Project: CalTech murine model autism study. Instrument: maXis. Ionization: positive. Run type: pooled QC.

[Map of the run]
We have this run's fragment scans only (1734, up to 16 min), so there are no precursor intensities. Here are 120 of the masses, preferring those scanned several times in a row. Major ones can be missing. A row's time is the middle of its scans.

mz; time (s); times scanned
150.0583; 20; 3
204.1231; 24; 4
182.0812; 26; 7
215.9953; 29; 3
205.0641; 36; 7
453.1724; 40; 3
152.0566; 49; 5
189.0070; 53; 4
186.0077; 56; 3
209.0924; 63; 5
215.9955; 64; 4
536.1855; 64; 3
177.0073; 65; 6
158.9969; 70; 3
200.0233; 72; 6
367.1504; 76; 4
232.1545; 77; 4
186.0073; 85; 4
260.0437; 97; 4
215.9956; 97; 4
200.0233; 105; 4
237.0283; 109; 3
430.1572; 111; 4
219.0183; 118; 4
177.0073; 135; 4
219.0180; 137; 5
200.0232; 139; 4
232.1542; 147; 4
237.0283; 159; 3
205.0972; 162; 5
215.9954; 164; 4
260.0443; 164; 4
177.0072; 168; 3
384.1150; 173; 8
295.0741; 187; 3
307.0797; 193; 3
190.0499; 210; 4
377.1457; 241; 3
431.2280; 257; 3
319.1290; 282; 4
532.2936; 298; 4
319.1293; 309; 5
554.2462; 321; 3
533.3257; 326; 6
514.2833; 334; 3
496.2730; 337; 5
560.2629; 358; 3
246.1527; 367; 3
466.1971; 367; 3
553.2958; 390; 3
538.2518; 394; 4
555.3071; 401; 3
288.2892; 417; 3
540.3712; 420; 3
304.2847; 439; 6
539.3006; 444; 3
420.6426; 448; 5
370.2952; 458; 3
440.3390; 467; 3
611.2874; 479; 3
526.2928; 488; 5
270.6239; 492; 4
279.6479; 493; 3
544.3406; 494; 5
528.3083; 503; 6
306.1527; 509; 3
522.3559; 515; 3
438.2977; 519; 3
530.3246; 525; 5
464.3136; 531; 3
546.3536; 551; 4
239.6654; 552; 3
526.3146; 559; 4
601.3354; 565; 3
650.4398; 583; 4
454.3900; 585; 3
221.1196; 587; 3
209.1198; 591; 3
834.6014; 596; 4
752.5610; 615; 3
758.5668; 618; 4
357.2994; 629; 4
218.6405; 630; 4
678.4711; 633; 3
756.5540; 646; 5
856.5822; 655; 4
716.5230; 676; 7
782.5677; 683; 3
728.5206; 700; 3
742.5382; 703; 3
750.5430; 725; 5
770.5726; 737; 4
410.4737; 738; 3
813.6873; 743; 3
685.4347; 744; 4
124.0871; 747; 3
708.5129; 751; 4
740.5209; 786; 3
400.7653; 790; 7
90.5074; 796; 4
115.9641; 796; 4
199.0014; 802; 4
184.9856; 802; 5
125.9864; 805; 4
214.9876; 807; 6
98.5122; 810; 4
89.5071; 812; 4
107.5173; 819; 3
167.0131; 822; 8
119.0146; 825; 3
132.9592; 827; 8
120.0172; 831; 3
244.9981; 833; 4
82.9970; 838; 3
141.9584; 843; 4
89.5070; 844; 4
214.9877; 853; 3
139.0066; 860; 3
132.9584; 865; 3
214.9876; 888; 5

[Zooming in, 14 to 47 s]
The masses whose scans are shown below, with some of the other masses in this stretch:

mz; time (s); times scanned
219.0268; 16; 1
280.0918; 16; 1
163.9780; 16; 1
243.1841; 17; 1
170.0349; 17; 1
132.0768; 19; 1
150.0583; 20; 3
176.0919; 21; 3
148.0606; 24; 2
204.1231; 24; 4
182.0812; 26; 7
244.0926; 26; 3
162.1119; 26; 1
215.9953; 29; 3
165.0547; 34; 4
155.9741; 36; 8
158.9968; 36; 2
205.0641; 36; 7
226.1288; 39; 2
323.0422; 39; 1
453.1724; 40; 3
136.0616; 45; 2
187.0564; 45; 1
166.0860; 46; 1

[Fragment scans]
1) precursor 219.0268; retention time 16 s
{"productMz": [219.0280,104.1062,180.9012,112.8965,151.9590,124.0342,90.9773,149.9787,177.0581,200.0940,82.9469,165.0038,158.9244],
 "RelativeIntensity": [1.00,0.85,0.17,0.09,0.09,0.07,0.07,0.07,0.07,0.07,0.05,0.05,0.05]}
Reads as inorganic or metal-containing ion. A better scan would help confirm this. Confidence 0.77.

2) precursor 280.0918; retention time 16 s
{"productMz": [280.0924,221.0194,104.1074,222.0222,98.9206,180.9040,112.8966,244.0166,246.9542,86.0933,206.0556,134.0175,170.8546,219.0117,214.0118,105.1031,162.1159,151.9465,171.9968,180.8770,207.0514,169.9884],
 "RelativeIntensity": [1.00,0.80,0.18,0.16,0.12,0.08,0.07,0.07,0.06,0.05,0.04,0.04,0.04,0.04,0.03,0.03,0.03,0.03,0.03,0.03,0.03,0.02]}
[M+Na]+ of C8H20NO6P; best candidate, uncertain: Glycero-3-phosphocholine, C[N+](C)(C)CCOP(=O)([O-])OCC(O)CO. Confidence 0.56. Class: Glycerophospholipids.
Possible structures for C8H20NO6P [M+Na]+ (probability):
- Glycero-3-phosphocholine, C[N+](C)(C)CCOP(=O)([O-])OCC(O)CO: 0.56
- beta-glycerylphosphocholine, C[N+](C)(C)CCOP(=O)([O-])OC(CO)CO: 0.11
- not listed: 0.33
Annotated peaks:
- 104.1074 C5H14NO+ (C3H6NaO5P lost)
- 206.0556 C5H14NNaO4P+ (C3H6O2 lost)
- 221.0194 C5H11NaO6P+ (C3H9N lost)
- 280.0924 precursor

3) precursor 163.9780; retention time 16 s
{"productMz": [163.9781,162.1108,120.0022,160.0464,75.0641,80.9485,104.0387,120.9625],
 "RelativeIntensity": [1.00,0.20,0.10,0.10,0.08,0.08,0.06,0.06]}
Best ion formula, uncertain: C2H7KNO3S+. This ion alone may not settle the call.

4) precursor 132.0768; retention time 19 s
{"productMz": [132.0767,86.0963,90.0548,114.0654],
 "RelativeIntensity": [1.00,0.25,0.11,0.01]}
Ion formula C4H10N3O2+; adduct and structure open.

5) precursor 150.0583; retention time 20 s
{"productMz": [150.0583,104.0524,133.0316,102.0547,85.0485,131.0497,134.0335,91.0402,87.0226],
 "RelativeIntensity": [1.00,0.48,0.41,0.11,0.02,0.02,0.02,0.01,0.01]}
[M+H]+ of C5H11NO2S: Methionine, CSCCC(N)C(=O)O. Confidence 0.91. Class: Carboxylic acids and derivatives.
Possible structures for C5H11NO2S [M+H]+ (probability):
- Methionine, CSCCC(N)C(=O)O: 0.91
- not listed: 0.09
Annotated peaks:
- 102.0547 C4H8NO2+ (CH4S lost)
- 104.0524 C4H10NS+ (CH2O2 lost)
- 133.0316 C5H9O2S+ (NH3 lost)
- 150.0583 precursor

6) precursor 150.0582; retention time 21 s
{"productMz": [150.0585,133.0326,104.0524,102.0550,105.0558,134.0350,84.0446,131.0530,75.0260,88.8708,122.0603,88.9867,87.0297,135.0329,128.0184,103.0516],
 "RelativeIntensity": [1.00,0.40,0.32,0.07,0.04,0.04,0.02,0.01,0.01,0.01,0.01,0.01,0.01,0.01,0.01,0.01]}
[M+H]+ of C5H11NO2S: Methionine, CSCCC(N)C(=O)O. Confidence 0.91. Class: Carboxylic acids and derivatives.
Possible structures for C5H11NO2S [M+H]+ (probability):
- Methionine, CSCCC(N)C(=O)O: 0.91
- not listed: 0.09
Annotated peaks:
- 84.0446 C4H6NO+
- 102.0550 C4H8NO2+ (CH4S lost)
- 104.0524 C4H10NS+ (CH2O2 lost)
- 133.0326 C5H9O2S+ (NH3 lost)
- 150.0585 precursor

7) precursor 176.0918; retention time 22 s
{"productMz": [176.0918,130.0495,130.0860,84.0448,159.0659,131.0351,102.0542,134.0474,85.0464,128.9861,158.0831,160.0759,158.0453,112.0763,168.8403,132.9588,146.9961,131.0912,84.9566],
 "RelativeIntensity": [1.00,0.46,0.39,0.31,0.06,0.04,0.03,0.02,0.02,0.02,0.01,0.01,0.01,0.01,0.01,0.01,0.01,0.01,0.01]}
[M+H]+ of C7H13NO4, probably Poly(gamma-ethyl L-glutamate), CCOC(=O)CCC(N)C(=O)O. Confidence 0.75. Class: Carboxylic acids and derivatives.
Possible structures for C7H13NO4 [M+H]+ (probability):
- Poly(gamma-ethyl L-glutamate), CCOC(=O)CCC(N)C(=O)O: 0.75
- not listed: 0.25
Annotated peaks:
- 84.0448 C4H6NO+ (C3H8O3 lost)
- 102.0542 C4H8NO2+ (*CCC(N)C(=O)O)
- 130.0495 C5H8NO3+ (C2H6O lost)
- 130.0860 C6H12NO2+ (CH2O2 lost)
- 159.0659 C7H11O4+ (NH3 lost)
- 176.0918 precursor

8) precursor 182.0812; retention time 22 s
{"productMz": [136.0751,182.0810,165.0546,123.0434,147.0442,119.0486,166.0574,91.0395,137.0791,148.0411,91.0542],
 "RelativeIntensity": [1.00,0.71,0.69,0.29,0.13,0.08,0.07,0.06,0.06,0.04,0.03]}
Neutral formula C9H11NO3 ([M+H]+); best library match Tyrosine, SMILES NC(Cc1ccc(O)cc1)C(=O)O. No standard was run, so an isomer is possible. Belongs to Carboxylic acids and derivatives.
Annotated peaks:
- 91.0542 C7H7+ (C2H5NO3 lost)
- 119.0486 C8H7O+ (CH5NO2 lost)
- 123.0434 C7H7O2+ (C2H5NO lost)
- 136.0751 C8H10NO+ (CH2O2 lost)
- 147.0442 C9H7O2+ (H2O + NH3 lost)
- 165.0546 C9H9O3+ (NH3 lost)
- 182.0810 precursor

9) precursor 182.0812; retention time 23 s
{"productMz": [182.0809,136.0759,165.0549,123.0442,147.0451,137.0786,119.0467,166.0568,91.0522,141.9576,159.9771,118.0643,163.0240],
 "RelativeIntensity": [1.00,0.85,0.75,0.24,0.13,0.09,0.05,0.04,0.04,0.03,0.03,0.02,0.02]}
C9H11NO3, seen as [M+H]+. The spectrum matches Tyrosine, NC(Cc1ccc(O)cc1)C(=O)O (MSI level 2).
Annotated peaks:
- 123.0442 C7H7O2+ (C2H5NO lost)
- 136.0759 C8H10NO+ (CH2O2 lost)
- 147.0451 C9H7O2+ (H2O + NH3 lost)
- 165.0549 C9H9O3+ (NH3 lost)
- 182.0809 precursor

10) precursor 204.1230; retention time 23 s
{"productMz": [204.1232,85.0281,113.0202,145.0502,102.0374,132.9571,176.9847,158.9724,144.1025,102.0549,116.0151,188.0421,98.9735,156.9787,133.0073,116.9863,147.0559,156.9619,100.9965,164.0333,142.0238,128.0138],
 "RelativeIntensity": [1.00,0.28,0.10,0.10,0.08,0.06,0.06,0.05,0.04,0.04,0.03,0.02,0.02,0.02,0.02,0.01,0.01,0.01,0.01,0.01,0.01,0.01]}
Ion formula C9H18NO4+; adduct and structure open. Confidence 1.00.
Annotated peaks:
- 85.0281 C4H5O2+ (C5H13NO2 lost)
- 102.0549 C4H8NO2+ (C5H10O2 lost)
- 144.1025 C7H14NO2+ (C2H4O2 lost)
- 145.0502 C6H9O4+ (C3H9N lost)
- 204.1232 precursor

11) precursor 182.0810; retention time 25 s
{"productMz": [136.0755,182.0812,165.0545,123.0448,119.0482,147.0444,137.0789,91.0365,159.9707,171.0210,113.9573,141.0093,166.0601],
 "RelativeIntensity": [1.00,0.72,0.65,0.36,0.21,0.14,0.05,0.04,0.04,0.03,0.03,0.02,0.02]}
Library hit: Tyrosine; C9H11NO3; [M+H]+; NC(Cc1ccc(O)cc1)C(=O)O. Belongs to Organic acids and derivatives > Carboxylic acids and derivatives.
Annotated peaks:
- 119.0482 C8H7O+ (CH5NO2 lost)
- 123.0448 C7H7O2+ (C2H5NO lost)
- 136.0755 C8H10NO+ (CH2O2 lost)
- 147.0444 C9H7O2+ (H2O + NH3 lost)
- 165.0545 C9H9O3+ (NH3 lost)
- 182.0812 precursor

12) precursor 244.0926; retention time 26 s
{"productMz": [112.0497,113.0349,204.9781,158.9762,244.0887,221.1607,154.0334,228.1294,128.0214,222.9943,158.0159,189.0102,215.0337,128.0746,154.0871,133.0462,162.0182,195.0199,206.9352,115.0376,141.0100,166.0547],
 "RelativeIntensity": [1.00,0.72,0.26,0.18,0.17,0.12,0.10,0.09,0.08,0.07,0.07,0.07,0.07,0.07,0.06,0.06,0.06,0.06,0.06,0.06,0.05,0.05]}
C9H14N3O5+; most likely C9H13N3O5 as [M+H]+. No structure assigned. Confidence 0.72.
Possible structures for C9H13N3O5 [M+H]+ (probability):
- CC(=O)c1ncn(C2OC(CO)C(O)C2O)n1: 0.21
- NC(=O)c1ccn(C2OC(CO)C(O)C2O)n1: 0.06
- not listed: 0.73
Annotated peaks:
- 112.0497 C4H6N3O+ (C5H8O4 lost)
- 113.0349 C4H5N2O2+ (C5H9NO3 lost)
- 154.0871 C8H12NO2+ (CH2N2O3 lost)

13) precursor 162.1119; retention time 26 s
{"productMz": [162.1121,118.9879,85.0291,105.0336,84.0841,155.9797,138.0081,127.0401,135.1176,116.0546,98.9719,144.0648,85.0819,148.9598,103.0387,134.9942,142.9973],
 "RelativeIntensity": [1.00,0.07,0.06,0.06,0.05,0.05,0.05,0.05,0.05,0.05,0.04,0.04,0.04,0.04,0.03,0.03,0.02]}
Best ion formula, uncertain: C7H16NO3+. A better scan would help confirm this.

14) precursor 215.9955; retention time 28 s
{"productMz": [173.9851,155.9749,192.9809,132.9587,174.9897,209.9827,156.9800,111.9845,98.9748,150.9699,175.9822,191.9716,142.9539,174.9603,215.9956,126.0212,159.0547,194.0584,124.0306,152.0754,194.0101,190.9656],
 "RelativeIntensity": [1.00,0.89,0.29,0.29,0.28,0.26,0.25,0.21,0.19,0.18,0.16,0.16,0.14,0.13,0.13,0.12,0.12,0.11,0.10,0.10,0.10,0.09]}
Reads as inorganic or metal-containing ion. Confidence 0.80.

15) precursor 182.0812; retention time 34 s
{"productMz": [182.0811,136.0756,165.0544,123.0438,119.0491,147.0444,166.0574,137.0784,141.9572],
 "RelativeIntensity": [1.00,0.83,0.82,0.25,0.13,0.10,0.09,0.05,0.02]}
Level 2: Tyrosine | C9H11NO3 | [M+H]+ | NC(Cc1ccc(O)cc1)C(=O)O Isomers are not excluded. Belongs to Organic acids and derivatives / Carboxylic acids and derivatives.
Annotated peaks:
- 119.0491 C8H7O+ (CH5NO2 lost)
- 123.0438 C7H7O2+ (C2H5NO lost)
- 136.0756 C8H10NO+ (CH2O2 lost)
- 147.0444 C9H7O2+ (H2O + NH3 lost)
- 165.0544 C9H9O3+ (NH3 lost)
- 182.0811 precursor

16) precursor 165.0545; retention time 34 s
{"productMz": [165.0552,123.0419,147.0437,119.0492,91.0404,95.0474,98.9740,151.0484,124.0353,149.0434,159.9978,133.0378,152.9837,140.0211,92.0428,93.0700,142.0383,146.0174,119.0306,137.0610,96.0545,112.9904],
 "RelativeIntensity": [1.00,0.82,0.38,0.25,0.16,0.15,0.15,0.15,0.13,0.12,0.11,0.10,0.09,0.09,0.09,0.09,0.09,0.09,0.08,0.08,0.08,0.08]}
Ion formula C9H9O3+; adduct and structure open.

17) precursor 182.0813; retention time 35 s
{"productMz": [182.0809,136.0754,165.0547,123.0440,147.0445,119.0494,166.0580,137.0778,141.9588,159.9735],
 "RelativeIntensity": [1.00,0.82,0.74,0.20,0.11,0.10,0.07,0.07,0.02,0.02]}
Putatively Tyrosine (C9H11NO3, [M+H]+): NC(Cc1ccc(O)cc1)C(=O)O Stereochemistry is not determined.
Annotated peaks:
- 119.0494 C8H7O+ (CH5NO2 lost)
- 123.0440 C7H7O2+ (C2H5NO lost)
- 136.0754 C8H10NO+ (CH2O2 lost)
- 147.0445 C9H7O2+ (H2O + NH3 lost)
- 165.0547 C9H9O3+ (NH3 lost)
- 182.0809 precursor

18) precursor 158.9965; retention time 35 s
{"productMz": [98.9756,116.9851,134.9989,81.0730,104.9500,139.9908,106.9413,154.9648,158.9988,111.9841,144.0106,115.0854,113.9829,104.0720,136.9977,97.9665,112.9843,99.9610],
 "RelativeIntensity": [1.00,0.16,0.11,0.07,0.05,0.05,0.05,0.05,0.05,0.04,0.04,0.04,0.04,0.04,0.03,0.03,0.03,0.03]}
Reads as inorganic or metal-containing ion. Confidence 0.80.

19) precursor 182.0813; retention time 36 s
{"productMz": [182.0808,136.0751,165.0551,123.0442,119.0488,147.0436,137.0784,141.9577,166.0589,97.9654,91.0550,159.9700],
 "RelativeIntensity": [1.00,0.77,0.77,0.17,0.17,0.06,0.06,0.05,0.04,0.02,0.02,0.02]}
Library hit: Tyrosine; C9H11NO3; [M+H]+; c1cc(CC(N)C(=O)O)ccc1O. Compound class: Organic acids and derivatives / Carboxylic acids and derivatives.
Annotated peaks:
- 119.0488 C8H7O+ (CH5NO2 lost)
- 123.0442 C7H7O2+ (C2H5NO lost)
- 136.0751 C8H10NO+ (CH2O2 lost)
- 147.0436 C9H7O2+ (H2O + NH3 lost)
- 165.0551 C9H9O3+ (NH3 lost)
- 182.0808 precursor

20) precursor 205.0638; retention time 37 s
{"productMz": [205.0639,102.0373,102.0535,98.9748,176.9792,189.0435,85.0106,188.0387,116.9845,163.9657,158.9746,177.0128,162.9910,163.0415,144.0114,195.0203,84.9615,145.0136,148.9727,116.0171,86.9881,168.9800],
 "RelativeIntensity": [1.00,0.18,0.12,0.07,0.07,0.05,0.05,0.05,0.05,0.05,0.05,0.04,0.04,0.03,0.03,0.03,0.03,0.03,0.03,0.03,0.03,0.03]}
C7H13N2O3S+; most likely C7H12N2O3S as [M+H]+. No structure assigned.

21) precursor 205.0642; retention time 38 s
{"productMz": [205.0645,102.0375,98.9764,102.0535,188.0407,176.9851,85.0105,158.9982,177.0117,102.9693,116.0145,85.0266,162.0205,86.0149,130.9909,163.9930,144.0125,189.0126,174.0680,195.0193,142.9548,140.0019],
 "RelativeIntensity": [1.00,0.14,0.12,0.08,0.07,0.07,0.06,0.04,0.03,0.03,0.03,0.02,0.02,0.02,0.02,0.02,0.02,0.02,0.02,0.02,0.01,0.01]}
Ion formula C7H13N2O3S+; adduct and structure open. A better scan would help confirm this.

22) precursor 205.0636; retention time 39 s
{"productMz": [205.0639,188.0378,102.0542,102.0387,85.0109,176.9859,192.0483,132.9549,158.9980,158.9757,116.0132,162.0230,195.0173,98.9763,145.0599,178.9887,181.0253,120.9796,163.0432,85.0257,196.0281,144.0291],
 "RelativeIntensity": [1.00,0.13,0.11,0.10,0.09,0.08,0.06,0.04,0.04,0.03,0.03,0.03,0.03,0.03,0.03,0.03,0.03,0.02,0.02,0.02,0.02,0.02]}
Best ion formula, uncertain: C7H13N2O3S+.

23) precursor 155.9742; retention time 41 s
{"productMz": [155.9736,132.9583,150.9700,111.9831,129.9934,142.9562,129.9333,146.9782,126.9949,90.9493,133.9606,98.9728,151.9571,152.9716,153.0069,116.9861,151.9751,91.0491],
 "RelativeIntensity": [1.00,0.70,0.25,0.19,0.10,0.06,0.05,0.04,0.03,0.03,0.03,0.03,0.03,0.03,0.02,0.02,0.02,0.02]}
Reads as inorganic or metal-containing ion. Confidence 0.80.

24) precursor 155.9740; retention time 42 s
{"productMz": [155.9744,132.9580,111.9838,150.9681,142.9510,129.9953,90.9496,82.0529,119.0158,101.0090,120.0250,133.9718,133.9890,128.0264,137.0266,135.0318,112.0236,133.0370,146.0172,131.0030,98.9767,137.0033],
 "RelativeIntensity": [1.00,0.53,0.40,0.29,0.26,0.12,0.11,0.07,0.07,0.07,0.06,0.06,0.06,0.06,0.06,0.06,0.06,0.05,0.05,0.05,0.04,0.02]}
Reads as inorganic or metal-containing ion. Confidence 0.80.

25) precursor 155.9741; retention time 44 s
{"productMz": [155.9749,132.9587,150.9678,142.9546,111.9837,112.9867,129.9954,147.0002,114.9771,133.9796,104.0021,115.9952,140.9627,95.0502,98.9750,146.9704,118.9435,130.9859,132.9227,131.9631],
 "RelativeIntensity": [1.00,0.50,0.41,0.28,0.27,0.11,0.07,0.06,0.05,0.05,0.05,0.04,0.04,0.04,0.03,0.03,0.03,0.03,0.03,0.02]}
Reads as inorganic or metal-containing ion. Confidence 0.80.

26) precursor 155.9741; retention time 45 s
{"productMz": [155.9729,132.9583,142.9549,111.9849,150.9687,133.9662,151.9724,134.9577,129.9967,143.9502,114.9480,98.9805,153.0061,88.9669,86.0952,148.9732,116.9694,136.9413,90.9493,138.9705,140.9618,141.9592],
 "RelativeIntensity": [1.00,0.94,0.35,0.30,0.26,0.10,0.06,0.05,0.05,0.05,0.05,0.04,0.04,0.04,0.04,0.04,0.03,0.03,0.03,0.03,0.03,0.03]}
Reads as inorganic or metal-containing ion. Confidence 0.80.

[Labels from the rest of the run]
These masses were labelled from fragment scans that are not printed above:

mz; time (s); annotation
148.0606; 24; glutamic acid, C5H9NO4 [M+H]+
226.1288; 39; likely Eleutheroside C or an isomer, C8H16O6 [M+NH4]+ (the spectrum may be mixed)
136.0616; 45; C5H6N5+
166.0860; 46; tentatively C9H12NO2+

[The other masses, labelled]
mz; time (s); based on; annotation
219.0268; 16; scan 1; probably an inorganic or metal-containing ion
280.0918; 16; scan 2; tentatively Glycero-3-phosphocholine, C8H20NO6P [M+Na]+
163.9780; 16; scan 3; tentatively C2H7KNO3S+
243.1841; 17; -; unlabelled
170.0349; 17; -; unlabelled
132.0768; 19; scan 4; probably C4H10N3O2+
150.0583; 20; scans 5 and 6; Methionine, C5H11NO2S [M+H]+
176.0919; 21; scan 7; likely Poly(gamma-ethyl L-glutamate), C7H13NO4 [M+H]+
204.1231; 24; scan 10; C9H18NO4+
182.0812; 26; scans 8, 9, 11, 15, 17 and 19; putatively Tyrosine, C9H11NO3 [M+H]+
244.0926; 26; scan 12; probably C9H13N3O5 [M+H]+
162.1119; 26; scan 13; tentatively C7H16NO3+
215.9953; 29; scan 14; probably an inorganic or metal-containing ion
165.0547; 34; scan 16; probably C9H9O3+
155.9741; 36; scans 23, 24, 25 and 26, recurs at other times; probably an inorganic or metal-containing ion (perhaps background, or a peak's tail)
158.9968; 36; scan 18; probably an inorganic or metal-containing ion
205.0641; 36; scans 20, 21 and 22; probably C7H12N2O3S [M+H]+
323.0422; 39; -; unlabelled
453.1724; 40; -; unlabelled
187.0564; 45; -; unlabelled